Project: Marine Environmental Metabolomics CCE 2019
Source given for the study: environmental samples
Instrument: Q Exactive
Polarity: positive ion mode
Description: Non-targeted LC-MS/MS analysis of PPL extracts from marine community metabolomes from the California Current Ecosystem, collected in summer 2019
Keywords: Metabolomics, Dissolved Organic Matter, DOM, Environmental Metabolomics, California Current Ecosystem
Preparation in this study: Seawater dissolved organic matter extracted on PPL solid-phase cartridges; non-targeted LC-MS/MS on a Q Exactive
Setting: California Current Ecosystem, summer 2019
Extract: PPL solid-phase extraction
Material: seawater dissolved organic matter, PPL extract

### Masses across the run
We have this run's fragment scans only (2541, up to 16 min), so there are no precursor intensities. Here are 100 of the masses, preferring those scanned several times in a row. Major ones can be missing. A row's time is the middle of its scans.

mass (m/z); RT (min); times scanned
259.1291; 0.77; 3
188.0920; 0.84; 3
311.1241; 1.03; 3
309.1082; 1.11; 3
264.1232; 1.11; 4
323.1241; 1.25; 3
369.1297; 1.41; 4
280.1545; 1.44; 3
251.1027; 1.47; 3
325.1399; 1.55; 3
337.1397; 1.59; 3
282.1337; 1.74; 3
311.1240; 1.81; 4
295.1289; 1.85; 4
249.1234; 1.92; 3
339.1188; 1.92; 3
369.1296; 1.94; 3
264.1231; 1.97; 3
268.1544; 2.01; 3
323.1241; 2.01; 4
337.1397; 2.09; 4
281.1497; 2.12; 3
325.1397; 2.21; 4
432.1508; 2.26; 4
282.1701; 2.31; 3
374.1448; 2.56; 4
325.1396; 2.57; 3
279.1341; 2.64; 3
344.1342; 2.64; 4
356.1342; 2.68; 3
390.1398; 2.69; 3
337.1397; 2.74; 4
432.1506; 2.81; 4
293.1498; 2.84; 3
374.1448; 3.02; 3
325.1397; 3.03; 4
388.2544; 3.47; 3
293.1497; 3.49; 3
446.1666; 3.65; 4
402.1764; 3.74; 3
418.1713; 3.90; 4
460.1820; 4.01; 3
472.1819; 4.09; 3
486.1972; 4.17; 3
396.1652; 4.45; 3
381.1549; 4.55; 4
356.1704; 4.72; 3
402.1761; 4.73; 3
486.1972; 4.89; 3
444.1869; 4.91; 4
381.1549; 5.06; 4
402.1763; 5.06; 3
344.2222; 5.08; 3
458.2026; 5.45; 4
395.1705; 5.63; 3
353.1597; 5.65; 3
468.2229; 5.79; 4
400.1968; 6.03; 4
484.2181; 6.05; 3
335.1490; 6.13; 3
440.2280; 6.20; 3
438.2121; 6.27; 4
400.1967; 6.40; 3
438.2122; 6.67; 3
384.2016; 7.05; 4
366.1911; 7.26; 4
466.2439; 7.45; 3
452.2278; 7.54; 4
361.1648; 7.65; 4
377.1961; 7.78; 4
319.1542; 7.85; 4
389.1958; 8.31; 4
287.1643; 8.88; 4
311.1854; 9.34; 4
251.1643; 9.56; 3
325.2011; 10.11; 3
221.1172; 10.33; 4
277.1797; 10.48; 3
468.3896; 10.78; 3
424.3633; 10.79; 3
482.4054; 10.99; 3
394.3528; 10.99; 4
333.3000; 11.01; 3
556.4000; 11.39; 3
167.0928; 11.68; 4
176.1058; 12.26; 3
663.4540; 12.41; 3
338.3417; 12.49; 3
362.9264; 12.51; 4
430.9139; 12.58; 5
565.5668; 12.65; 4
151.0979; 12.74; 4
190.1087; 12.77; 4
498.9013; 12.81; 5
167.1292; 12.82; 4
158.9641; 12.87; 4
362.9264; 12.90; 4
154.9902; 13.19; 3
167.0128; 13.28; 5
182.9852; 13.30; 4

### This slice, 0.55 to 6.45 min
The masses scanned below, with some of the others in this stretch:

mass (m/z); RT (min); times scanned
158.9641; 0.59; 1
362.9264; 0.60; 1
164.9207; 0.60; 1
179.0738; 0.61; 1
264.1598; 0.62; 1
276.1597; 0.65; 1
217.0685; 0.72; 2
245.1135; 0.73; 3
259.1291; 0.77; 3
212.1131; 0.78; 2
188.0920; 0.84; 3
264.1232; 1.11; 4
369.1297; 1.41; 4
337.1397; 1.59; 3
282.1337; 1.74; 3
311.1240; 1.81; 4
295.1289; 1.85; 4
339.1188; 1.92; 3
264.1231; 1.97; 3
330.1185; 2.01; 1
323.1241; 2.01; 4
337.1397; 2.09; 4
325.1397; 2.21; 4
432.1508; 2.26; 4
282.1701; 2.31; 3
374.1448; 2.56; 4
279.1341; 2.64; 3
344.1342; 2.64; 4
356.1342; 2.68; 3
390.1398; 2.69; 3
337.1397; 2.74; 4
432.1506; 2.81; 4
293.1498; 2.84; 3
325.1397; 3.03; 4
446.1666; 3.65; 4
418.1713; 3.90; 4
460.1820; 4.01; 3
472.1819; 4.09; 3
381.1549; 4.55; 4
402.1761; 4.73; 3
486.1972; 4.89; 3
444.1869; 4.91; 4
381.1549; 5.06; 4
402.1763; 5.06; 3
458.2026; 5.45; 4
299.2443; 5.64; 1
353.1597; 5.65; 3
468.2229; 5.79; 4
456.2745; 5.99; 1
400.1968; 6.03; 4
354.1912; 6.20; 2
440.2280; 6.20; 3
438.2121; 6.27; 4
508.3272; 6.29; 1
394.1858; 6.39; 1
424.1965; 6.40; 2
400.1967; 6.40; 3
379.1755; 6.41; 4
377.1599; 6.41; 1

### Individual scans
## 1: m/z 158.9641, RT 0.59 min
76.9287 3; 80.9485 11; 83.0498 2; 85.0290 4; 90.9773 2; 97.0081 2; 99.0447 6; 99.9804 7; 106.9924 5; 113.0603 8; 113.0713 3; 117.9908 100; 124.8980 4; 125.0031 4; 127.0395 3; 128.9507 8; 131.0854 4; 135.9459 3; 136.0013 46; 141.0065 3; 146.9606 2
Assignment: Likely salt cluster ion. This scan alone may not settle the call.

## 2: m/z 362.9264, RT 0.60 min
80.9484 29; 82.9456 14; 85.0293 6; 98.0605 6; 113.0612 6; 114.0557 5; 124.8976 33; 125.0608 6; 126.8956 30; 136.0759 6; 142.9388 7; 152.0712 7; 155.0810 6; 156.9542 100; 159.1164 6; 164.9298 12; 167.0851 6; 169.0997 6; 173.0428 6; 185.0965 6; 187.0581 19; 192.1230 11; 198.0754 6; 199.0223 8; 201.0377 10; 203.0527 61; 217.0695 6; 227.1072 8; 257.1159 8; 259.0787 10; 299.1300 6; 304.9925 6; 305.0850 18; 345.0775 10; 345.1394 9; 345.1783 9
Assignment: Likely salt cluster ion. This scan alone may not settle the call.

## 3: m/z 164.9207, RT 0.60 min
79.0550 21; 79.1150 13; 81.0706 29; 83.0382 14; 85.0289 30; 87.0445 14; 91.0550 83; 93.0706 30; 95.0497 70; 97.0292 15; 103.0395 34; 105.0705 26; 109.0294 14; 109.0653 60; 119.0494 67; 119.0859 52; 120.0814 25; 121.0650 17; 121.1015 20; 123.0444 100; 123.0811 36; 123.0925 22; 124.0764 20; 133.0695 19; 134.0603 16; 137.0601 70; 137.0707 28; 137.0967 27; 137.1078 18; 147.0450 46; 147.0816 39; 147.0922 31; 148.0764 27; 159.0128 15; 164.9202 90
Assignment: Unassigned.

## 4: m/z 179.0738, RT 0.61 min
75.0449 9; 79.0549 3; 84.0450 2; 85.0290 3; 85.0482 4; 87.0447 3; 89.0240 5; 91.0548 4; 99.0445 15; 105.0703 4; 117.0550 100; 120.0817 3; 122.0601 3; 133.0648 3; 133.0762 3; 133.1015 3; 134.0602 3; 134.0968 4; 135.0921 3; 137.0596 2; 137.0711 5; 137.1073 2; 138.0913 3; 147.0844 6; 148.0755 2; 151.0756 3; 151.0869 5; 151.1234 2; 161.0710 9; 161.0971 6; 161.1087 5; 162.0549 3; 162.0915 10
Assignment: Likely formula C7H15O3S ([M]+, ion C7H15O3S+).
Annotated peaks:
  75.0449 C3H7O2+
  89.0240 C3H5O3+
  99.0445 C5H7O2+
  117.0550 C5H9O3+
Structure candidates for C7H15O3S [M]+, most likely first:
  (4-carboxy-3-hydroxybutyl)-dimethylsulfanium, C[S+](C)CCC(O)CC(=O)O: 40%
  COC(=O)C(O)CC[S+](C)C (in silico): 3%
  something else: 57%

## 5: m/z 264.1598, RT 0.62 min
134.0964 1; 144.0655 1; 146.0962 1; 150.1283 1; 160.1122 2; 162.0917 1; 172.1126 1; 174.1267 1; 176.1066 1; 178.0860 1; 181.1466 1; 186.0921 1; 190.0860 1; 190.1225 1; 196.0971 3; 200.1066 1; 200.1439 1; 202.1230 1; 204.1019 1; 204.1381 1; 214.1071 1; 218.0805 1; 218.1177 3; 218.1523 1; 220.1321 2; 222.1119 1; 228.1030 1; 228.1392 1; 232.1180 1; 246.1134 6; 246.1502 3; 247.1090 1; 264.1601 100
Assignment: Ion formula probably C15H22NO3+. This scan alone may not settle the call.
Annotated peaks:
  134.0964 C9H12N+
  144.0655 C6H10NO3+
  146.0962 C10H12N+
  150.1283 C10H16N+
  160.1122 C11H14N+
  162.0917 C10H12NO+
  172.1126 C12H14N+
  178.0860 C10H12NO2+
  186.0921 C12H12NO+
  190.0860 C11H12NO2+
  190.1225 C12H16NO+
  196.0971 C10H14NO3+
  200.1439 C14H18N+
  202.1230 C13H16NO+
  204.1019 C12H14NO2+
  204.1381 C13H18NO+
  218.1177 C13H16NO2+
  228.1392 C15H18NO+
  246.1502 C15H20NO2+
  264.1601 C15H22NO3+ (precursor)

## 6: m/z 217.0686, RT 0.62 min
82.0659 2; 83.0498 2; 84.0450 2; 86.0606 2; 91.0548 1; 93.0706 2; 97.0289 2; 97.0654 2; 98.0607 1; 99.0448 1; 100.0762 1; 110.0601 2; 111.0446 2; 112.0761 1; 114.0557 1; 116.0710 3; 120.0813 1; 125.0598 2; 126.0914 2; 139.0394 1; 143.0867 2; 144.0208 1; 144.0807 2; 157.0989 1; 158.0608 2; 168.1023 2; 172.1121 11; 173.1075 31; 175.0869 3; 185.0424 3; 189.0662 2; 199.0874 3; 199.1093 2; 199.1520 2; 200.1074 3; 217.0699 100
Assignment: Ion formula probably C7H14NaO6+. This scan alone may not settle the call.

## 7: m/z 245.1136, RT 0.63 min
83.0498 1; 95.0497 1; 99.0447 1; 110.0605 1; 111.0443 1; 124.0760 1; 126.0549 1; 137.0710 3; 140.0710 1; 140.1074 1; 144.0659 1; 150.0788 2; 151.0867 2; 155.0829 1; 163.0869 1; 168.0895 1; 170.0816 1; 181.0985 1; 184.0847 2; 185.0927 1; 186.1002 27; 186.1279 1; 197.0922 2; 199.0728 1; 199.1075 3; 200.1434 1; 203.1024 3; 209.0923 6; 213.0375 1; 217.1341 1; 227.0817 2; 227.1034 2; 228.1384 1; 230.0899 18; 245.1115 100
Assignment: Losses from the precursor: 2 H2O to 209.0923. Low-mass fragments fit 137.0710 C7H9N2O+.

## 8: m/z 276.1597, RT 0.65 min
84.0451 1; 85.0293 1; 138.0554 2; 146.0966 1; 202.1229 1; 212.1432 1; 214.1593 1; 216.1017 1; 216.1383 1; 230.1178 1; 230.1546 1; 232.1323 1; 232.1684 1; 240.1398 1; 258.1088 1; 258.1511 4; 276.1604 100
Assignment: Composition C16H22NO3+; not identified further.
Annotated peaks:
  84.0451 C4H6NO+
  85.0293 C4H5O2+
  138.0554 C7H8NO2+
  146.0966 C10H12N+
  202.1229 C13H16NO+
  212.1432 C15H18N+
  214.1593 C15H20N+
  216.1383 C14H18NO+
  230.1178 C14H16NO2+
  230.1546 C15H20NO+
  240.1398 C16H18NO+
  276.1604 C16H22NO3+ (precursor)
Structure candidates for C16H21NO3 [M+H]+, most likely first:
  O=C1CC2=C(CCCN3CCC4=CCC(O)CC423)CO1: 11%
  Annotine, CC12CC34C5CCCN3CC=CC4(O)C1CC5OC2=O: 7%
  Annotinine, CC1CC23C4CCCN2CC2OC2C13C1CC4OC1=O: 5%
  something else: 77%

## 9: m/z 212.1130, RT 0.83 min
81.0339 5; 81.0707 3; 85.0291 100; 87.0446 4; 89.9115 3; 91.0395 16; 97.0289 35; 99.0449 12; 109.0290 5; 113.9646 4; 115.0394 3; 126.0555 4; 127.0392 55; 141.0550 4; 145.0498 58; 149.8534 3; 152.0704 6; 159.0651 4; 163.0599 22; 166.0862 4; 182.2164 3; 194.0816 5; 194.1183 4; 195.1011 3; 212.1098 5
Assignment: Tentatively Methyl beta-galactoside, COC1OC(CO)C(O)C(O)C1O or a related isomer (C7H14O6, [M+NH4]+).
Annotated peaks:
  81.0339 C5H5O+
  85.0291 C4H5O2+
  91.0395 C3H7O3+
  97.0289 C5H5O2+
  99.0449 C5H7O2+
  109.0290 C6H5O2+
  127.0392 C6H7O3+
  145.0498 C6H9O4+
  163.0599 C6H11O5+

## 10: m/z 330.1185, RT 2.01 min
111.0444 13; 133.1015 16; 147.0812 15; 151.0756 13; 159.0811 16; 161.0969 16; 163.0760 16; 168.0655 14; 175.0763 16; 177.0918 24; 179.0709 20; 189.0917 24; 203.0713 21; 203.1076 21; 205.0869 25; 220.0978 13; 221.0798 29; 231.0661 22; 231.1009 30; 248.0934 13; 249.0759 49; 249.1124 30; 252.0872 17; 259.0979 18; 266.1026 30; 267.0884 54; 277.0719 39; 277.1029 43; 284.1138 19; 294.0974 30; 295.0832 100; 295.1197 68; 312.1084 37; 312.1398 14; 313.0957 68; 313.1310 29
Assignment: Composition C14H20NO8+; not identified further.
Annotated peaks:
  111.0444 C6H7O2+
  147.0812 C10H11O+
  151.0756 C9H11O2+
  159.0811 C11H11O+
  161.0969 C11H13O+
  163.0760 C10H11O2+
  168.0655 C8H10NO3+
  175.0763 C11H11O2+
  177.0918 C11H13O2+
  179.0709 C10H11O3+
  189.0917 C12H13O2+
  203.0713 C12H11O3+
  203.1076 C13H15O2+
  205.0869 C12H13O3+
  220.0978 C12H14NO3+
  231.0661 C13H11O4+
  248.0934 C13H14NO4+
  249.0759 C13H13O5+
  252.0872 C12H14NO5+
  266.1026 C13H16NO5+
  277.0719 C14H13O6+
  284.1138 C13H18NO6+
  294.0974 C14H16NO6+
  295.0832 C14H15O7+
  312.1084 C14H18NO7+

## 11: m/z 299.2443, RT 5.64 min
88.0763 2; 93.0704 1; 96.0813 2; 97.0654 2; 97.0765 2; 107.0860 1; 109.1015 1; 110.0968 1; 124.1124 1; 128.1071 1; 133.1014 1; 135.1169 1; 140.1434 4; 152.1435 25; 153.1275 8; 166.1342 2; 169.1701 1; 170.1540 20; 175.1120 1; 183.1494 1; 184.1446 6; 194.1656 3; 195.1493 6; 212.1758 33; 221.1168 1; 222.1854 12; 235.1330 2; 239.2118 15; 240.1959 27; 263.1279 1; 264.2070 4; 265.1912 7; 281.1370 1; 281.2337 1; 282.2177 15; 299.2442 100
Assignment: Likely formula C15H30N4O2 ([M+H]+, ion C15H31N4O2+).
Annotated peaks:
  88.0763 C4H10NO+
  96.0813 C6H10N+
  97.0654 C6H9O+
  97.0765 C5H9N2+
  140.1434 C9H18N+
  152.1435 C10H18N+
  153.1275 C10H17O+
  166.1342 C9H16N3+
  170.1540 C10H20NO+
  184.1446 C9H18N3O+
  194.1656 C11H20N3+
  195.1493 C11H19N2O+
  212.1758 C11H22N3O+
  222.1854 C14H24NO+
  239.2118 C14H27N2O+
  240.1959 C14H26NO2+
  264.2070 C15H26N3O+
  282.2177 C15H28N3O2+
  299.2442 C15H31N4O2+ (precursor)

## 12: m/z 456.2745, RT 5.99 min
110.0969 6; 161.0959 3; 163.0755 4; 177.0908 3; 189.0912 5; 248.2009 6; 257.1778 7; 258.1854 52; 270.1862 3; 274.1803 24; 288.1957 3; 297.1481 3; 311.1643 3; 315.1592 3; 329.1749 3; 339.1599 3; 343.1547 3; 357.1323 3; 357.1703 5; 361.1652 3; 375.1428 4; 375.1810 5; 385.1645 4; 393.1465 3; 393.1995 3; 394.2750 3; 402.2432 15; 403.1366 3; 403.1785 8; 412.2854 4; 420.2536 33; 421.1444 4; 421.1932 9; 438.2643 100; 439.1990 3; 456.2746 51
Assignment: Composition C27H38NO5+; not identified further.
Annotated peaks:
  110.0969 C7H12N+
  189.0912 C12H13O2+
  248.2009 C16H26NO+
  258.1854 C17H24NO+
  274.1803 C17H24NO2+
  357.1703 C21H25O5+
  402.2432 C27H32NO2+
  420.2536 C27H34NO3+
  438.2643 C27H36NO4+
  456.2746 C27H38NO5+ (precursor)

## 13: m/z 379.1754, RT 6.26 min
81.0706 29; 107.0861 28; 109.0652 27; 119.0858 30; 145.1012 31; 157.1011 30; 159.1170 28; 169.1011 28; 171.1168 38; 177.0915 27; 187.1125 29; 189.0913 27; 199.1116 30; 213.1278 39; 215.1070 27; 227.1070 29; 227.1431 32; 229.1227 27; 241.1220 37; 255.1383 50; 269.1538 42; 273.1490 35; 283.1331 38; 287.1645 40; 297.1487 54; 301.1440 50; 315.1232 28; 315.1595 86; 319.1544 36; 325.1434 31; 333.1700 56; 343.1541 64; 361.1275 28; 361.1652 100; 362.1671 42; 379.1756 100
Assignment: Composition C20H27O7+; not identified further.
Annotated peaks:
  81.0706 C6H9+
  107.0861 C8H11+
  109.0652 C7H9O+
  119.0858 C9H11+
  157.1011 C12H13+
  159.1170 C12H15+
  169.1011 C13H13+
  171.1168 C13H15+
  177.0915 C11H13O2+
  187.1125 C13H15O+
  189.0913 C12H13O2+
  199.1116 C14H15O+
  213.1278 C15H17O+
  215.1070 C14H15O2+
  227.1070 C15H15O2+
  227.1431 C16H19O+
  229.1227 C15H17O2+
  255.1383 C17H19O2+
  269.1538 C18H21O2+
  273.1490 C17H21O3+
  283.1331 C18H19O3+
  287.1645 C18H23O3+
  297.1487 C19H21O3+
  301.1440 C18H21O4+
  315.1232 C18H19O5+
  315.1595 C19H23O4+
  319.1544 C18H23O5+
  325.1434 C20H21O4+
  333.1700 C19H25O5+
  343.1541 C20H23O5+
  361.1652 C20H25O6+
  379.1756 C20H27O7+ (precursor)

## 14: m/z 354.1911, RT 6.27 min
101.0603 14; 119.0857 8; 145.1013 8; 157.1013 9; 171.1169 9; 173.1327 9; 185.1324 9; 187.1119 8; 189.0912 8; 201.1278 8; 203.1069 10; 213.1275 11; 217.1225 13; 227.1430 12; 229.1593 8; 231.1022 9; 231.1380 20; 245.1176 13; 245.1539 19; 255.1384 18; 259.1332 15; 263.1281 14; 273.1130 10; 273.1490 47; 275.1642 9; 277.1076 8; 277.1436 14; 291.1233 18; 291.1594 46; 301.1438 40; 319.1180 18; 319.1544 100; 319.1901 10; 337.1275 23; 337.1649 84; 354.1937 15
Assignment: Likely formula C18H24O6 ([M+NH4]+, ion C18H28NO6+).
Annotated peaks:
  101.0603 C5H9O2+
  119.0857 C9H11+
  157.1013 C12H13+
  171.1169 C13H15+
  173.1327 C13H17+
  185.1324 C14H17+
  187.1119 C13H15O+
  189.0912 C12H13O2+
  201.1278 C14H17O+
  203.1069 C13H15O2+
  213.1275 C15H17O+
  217.1225 C14H17O2+
  227.1430 C16H19O+
  229.1593 C16H21O+
  231.1380 C15H19O2+
  245.1176 C15H17O3+
  245.1539 C16H21O2+
  255.1384 C17H19O2+
  259.1332 C16H19O3+
  263.1281 C15H19O4+
  273.1130 C16H17O4+
  273.1490 C17H21O3+
  275.1642 C17H23O3+
  277.1076 C15H17O5+
  277.1436 C16H21O4+
  291.1233 C16H19O5+
  291.1594 C17H23O4+
  301.1438 C18H21O4+
  319.1544 C18H23O5+
  337.1649 C18H25O6+
  354.1937 C18H28NO6+ (precursor)

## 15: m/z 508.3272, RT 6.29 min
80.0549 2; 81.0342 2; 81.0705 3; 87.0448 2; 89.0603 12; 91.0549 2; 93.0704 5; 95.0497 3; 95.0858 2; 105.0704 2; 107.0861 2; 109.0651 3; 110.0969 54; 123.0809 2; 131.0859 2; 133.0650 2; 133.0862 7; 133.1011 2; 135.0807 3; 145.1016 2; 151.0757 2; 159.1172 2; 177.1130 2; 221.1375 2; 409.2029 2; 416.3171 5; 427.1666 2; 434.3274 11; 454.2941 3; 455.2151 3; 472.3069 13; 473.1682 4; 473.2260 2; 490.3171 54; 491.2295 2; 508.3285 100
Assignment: Composition C28H46NO7+; not identified further.
Annotated peaks:
  81.0705 C6H9+
  91.0549 C7H7+
  93.0704 C7H9+
  95.0497 C6H7O+
  95.0858 C7H11+
  105.0704 C8H9+
  109.0651 C7H9O+
  110.0969 C7H12N+
  135.0807 C9H11O+
  416.3171 C26H42NO3+
  434.3274 C26H44NO4+
  472.3069 C28H42NO5+
  490.3171 C28H44NO6+
  508.3285 C28H46NO7+ (precursor)

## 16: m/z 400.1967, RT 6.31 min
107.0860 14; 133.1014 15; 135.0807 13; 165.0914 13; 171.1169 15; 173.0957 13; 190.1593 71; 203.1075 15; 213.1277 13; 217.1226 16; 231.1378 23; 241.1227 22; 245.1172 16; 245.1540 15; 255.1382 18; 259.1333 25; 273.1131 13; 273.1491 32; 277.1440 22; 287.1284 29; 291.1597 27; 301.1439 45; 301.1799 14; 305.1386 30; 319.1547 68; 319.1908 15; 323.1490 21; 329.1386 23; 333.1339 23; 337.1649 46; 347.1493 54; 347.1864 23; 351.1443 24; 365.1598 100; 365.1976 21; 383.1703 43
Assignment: Composition C19H30NO8+; not identified further.
Annotated peaks:
  107.0860 C8H11+
  135.0807 C9H11O+
  165.0914 C10H13O2+
  171.1169 C13H15+
  173.0957 C12H13O+
  190.1593 C13H20N+
  203.1075 C13H15O2+
  213.1277 C15H17O+
  217.1226 C14H17O2+
  231.1378 C15H19O2+
  241.1227 C16H17O2+
  245.1540 C16H21O2+
  255.1382 C17H19O2+
  259.1333 C16H19O3+
  273.1131 C16H17O4+
  273.1491 C17H21O3+
  277.1440 C16H21O4+
  287.1284 C17H19O4+
  291.1597 C17H23O4+
  301.1439 C18H21O4+
  305.1386 C17H21O5+
  319.1547 C18H23O5+
  323.1490 C17H23O6+
  329.1386 C19H21O5+
  333.1339 C18H21O6+
  337.1649 C18H25O6+
  347.1493 C19H23O6+
  351.1443 C18H23O7+
  365.1598 C19H25O7+
  383.1703 C19H27O8+

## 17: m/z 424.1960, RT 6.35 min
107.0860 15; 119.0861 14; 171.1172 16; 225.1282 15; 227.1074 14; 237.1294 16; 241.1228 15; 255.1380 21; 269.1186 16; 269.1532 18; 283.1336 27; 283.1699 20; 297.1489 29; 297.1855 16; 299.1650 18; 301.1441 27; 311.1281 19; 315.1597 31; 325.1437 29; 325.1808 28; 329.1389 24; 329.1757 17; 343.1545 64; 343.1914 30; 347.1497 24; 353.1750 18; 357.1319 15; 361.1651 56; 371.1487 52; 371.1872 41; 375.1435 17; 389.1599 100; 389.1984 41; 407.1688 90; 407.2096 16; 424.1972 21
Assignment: Likely formula C21H26O8 ([M+NH4]+, ion C21H30NO8+).
Annotated peaks:
  107.0860 C8H11+
  119.0861 C9H11+
  171.1172 C13H15+
  225.1282 C16H17O+
  227.1074 C15H15O2+
  241.1228 C16H17O2+
  255.1380 C17H19O2+
  283.1336 C18H19O3+
  283.1699 C19H23O2+
  297.1489 C19H21O3+
  297.1855 C20H25O2+
  299.1650 C19H23O3+
  301.1441 C18H21O4+
  311.1281 C19H19O4+
  315.1597 C19H23O4+
  325.1437 C20H21O4+
  329.1389 C19H21O5+
  329.1757 C20H25O4+
  343.1545 C20H23O5+
  347.1497 C19H23O6+
  361.1651 C20H25O6+
  389.1599 C21H25O7+
  424.1972 C21H30NO8+ (precursor)

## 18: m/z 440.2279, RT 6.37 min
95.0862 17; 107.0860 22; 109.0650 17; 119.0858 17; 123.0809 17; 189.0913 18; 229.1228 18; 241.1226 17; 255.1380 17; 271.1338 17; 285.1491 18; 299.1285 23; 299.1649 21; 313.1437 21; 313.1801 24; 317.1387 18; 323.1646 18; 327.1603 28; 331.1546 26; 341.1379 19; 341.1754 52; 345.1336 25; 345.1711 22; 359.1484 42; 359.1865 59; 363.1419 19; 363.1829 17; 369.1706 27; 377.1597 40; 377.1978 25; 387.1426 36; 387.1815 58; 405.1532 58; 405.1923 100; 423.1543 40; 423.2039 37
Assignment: Likely formula C22H30O8 ([M+NH4]+, ion C22H34NO8+).
Annotated peaks:
  95.0862 C7H11+
  107.0860 C8H11+
  109.0650 C7H9O+
  119.0858 C9H11+
  123.0809 C8H11O+
  189.0913 C12H13O2+
  229.1228 C15H17O2+
  241.1226 C16H17O2+
  299.1649 C19H23O3+
  313.1437 C19H21O4+
  313.1801 C20H25O3+
  323.1646 C21H23O3+
  327.1603 C20H23O4+
  331.1546 C19H23O5+
  341.1754 C21H25O4+
  345.1336 C19H21O6+
  345.1711 C20H25O5+
  359.1865 C21H27O5+
  363.1829 C20H27O6+
  369.1706 C22H25O5+
  377.1597 C20H25O7+
  377.1978 C21H29O6+
  387.1815 C22H27O6+
  405.1923 C22H29O7+
  423.2039 C22H31O8+

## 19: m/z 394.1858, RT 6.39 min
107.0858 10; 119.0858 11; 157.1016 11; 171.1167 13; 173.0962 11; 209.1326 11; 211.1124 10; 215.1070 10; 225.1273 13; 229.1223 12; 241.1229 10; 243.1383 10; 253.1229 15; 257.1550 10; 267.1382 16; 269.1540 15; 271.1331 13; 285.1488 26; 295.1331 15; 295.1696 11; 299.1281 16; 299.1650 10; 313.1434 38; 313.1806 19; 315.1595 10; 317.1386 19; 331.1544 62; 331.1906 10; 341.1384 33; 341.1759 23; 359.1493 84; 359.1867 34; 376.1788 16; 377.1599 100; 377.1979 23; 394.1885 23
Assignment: Composition C20H28NO7+; not identified further.
Annotated peaks:
  107.0858 C8H11+
  119.0858 C9H11+
  157.1016 C12H13+
  171.1167 C13H15+
  173.0962 C12H13O+
  209.1326 C16H17+
  211.1124 C15H15O+
  215.1070 C14H15O2+
  225.1273 C16H17O+
  229.1223 C15H17O2+
  241.1229 C16H17O2+
  243.1383 C16H19O2+
  253.1229 C17H17O2+
  257.1550 C17H21O2+
  267.1382 C18H19O2+
  269.1540 C18H21O2+
  271.1331 C17H19O3+
  285.1488 C18H21O3+
  295.1331 C19H19O3+
  299.1281 C18H19O4+
  299.1650 C19H23O3+
  313.1434 C19H21O4+
  315.1595 C19H23O4+
  317.1386 C18H21O5+
  331.1544 C19H23O5+
  341.1384 C20H21O5+
  359.1493 C20H23O6+
  377.1599 C20H25O7+
  394.1885 C20H28NO7+ (precursor)

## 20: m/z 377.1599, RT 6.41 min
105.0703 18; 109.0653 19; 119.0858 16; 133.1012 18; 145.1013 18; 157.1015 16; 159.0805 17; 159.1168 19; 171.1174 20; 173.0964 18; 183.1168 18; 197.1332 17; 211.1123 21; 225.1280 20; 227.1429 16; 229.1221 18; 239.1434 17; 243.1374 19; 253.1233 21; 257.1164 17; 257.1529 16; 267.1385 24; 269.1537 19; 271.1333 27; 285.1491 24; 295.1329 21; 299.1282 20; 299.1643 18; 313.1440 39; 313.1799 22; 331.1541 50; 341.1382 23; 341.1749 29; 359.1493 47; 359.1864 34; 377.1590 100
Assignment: Composition C20H25O7+; not identified further.
Annotated peaks:
  105.0703 C8H9+
  109.0653 C7H9O+
  119.0858 C9H11+
  157.1015 C12H13+
  159.0805 C11H11O+
  159.1168 C12H15+
  171.1174 C13H15+
  173.0964 C12H13O+
  183.1168 C14H15+
  197.1332 C15H17+
  211.1123 C15H15O+
  225.1280 C16H17O+
  227.1429 C16H19O+
  239.1434 C17H19O+
  253.1233 C17H17O2+
  267.1385 C18H19O2+
  269.1537 C18H21O2+
  271.1333 C17H19O3+
  285.1491 C18H21O3+
  295.1329 C19H19O3+
  299.1282 C18H19O4+
  299.1643 C19H23O3+
  313.1440 C19H21O4+
  331.1541 C19H23O5+
  359.1493 C20H23O6+
  377.1590 C20H25O7+ (precursor)

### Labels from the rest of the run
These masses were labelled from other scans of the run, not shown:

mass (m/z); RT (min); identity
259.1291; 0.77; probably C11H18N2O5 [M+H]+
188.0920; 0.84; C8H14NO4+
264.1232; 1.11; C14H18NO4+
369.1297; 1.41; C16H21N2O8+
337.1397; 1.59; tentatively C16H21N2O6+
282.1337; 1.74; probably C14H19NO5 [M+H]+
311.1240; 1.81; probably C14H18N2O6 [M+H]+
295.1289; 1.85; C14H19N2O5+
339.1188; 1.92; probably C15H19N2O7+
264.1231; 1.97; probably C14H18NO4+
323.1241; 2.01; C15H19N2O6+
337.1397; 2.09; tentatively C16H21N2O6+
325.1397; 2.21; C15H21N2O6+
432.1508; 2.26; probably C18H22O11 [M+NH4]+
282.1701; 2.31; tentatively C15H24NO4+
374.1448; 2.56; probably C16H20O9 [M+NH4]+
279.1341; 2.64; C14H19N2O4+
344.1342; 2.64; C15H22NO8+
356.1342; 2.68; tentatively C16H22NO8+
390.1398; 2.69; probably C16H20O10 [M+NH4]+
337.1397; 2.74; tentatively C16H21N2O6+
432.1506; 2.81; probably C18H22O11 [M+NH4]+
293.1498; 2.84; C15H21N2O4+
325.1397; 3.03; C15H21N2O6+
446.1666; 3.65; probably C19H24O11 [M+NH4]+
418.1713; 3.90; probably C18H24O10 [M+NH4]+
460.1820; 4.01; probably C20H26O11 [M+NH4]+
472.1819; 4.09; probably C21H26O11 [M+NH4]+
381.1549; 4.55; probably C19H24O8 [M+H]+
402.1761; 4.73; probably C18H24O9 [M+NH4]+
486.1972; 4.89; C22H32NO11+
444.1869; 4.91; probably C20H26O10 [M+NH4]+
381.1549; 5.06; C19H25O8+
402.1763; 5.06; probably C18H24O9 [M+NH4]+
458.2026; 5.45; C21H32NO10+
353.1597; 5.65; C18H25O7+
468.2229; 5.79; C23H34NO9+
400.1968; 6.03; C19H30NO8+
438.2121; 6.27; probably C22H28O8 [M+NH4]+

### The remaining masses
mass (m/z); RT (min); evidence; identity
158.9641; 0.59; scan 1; probably a salt cluster ion
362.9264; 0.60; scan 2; probably a salt cluster ion
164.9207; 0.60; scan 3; no label
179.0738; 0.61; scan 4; probably C7H15O3S [M]+
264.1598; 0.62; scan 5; tentatively C15H22NO3+
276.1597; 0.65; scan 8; C16H22NO3+
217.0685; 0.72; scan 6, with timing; probably [M+Na]+ of the molecule that gives 212.1131 (tentatively Methyl beta-galactoside or an isomer)
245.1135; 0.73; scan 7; no label
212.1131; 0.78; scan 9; tentatively Methyl beta-galactoside or an isomer, C7H14O6 [M+NH4]+
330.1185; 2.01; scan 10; C14H20NO8+
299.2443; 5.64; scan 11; probably C15H30N4O2 [M+H]+
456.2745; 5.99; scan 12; C27H38NO5+
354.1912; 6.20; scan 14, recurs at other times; probably C18H24O6 [M+NH4]+ (perhaps background, or a peak's tail)
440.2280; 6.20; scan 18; probably C22H30O8 [M+NH4]+
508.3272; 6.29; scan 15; C28H46NO7+
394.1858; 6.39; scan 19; C20H28NO7+
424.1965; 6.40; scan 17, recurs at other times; probably C21H26O8 [M+NH4]+ (perhaps background, or a peak's tail)
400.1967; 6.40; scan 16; C19H30NO8+
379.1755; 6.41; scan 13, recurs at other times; C20H27O7+ (perhaps background, or a peak's tail)
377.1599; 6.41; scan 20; C20H25O7+

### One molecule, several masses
- At 0.78 min, 2 masses probably come from one molecule, tentatively Methyl beta-galactoside or an isomer (C7H14O6): 212.1131 [M+NH4]+ and 217.0685 [M+Na]+.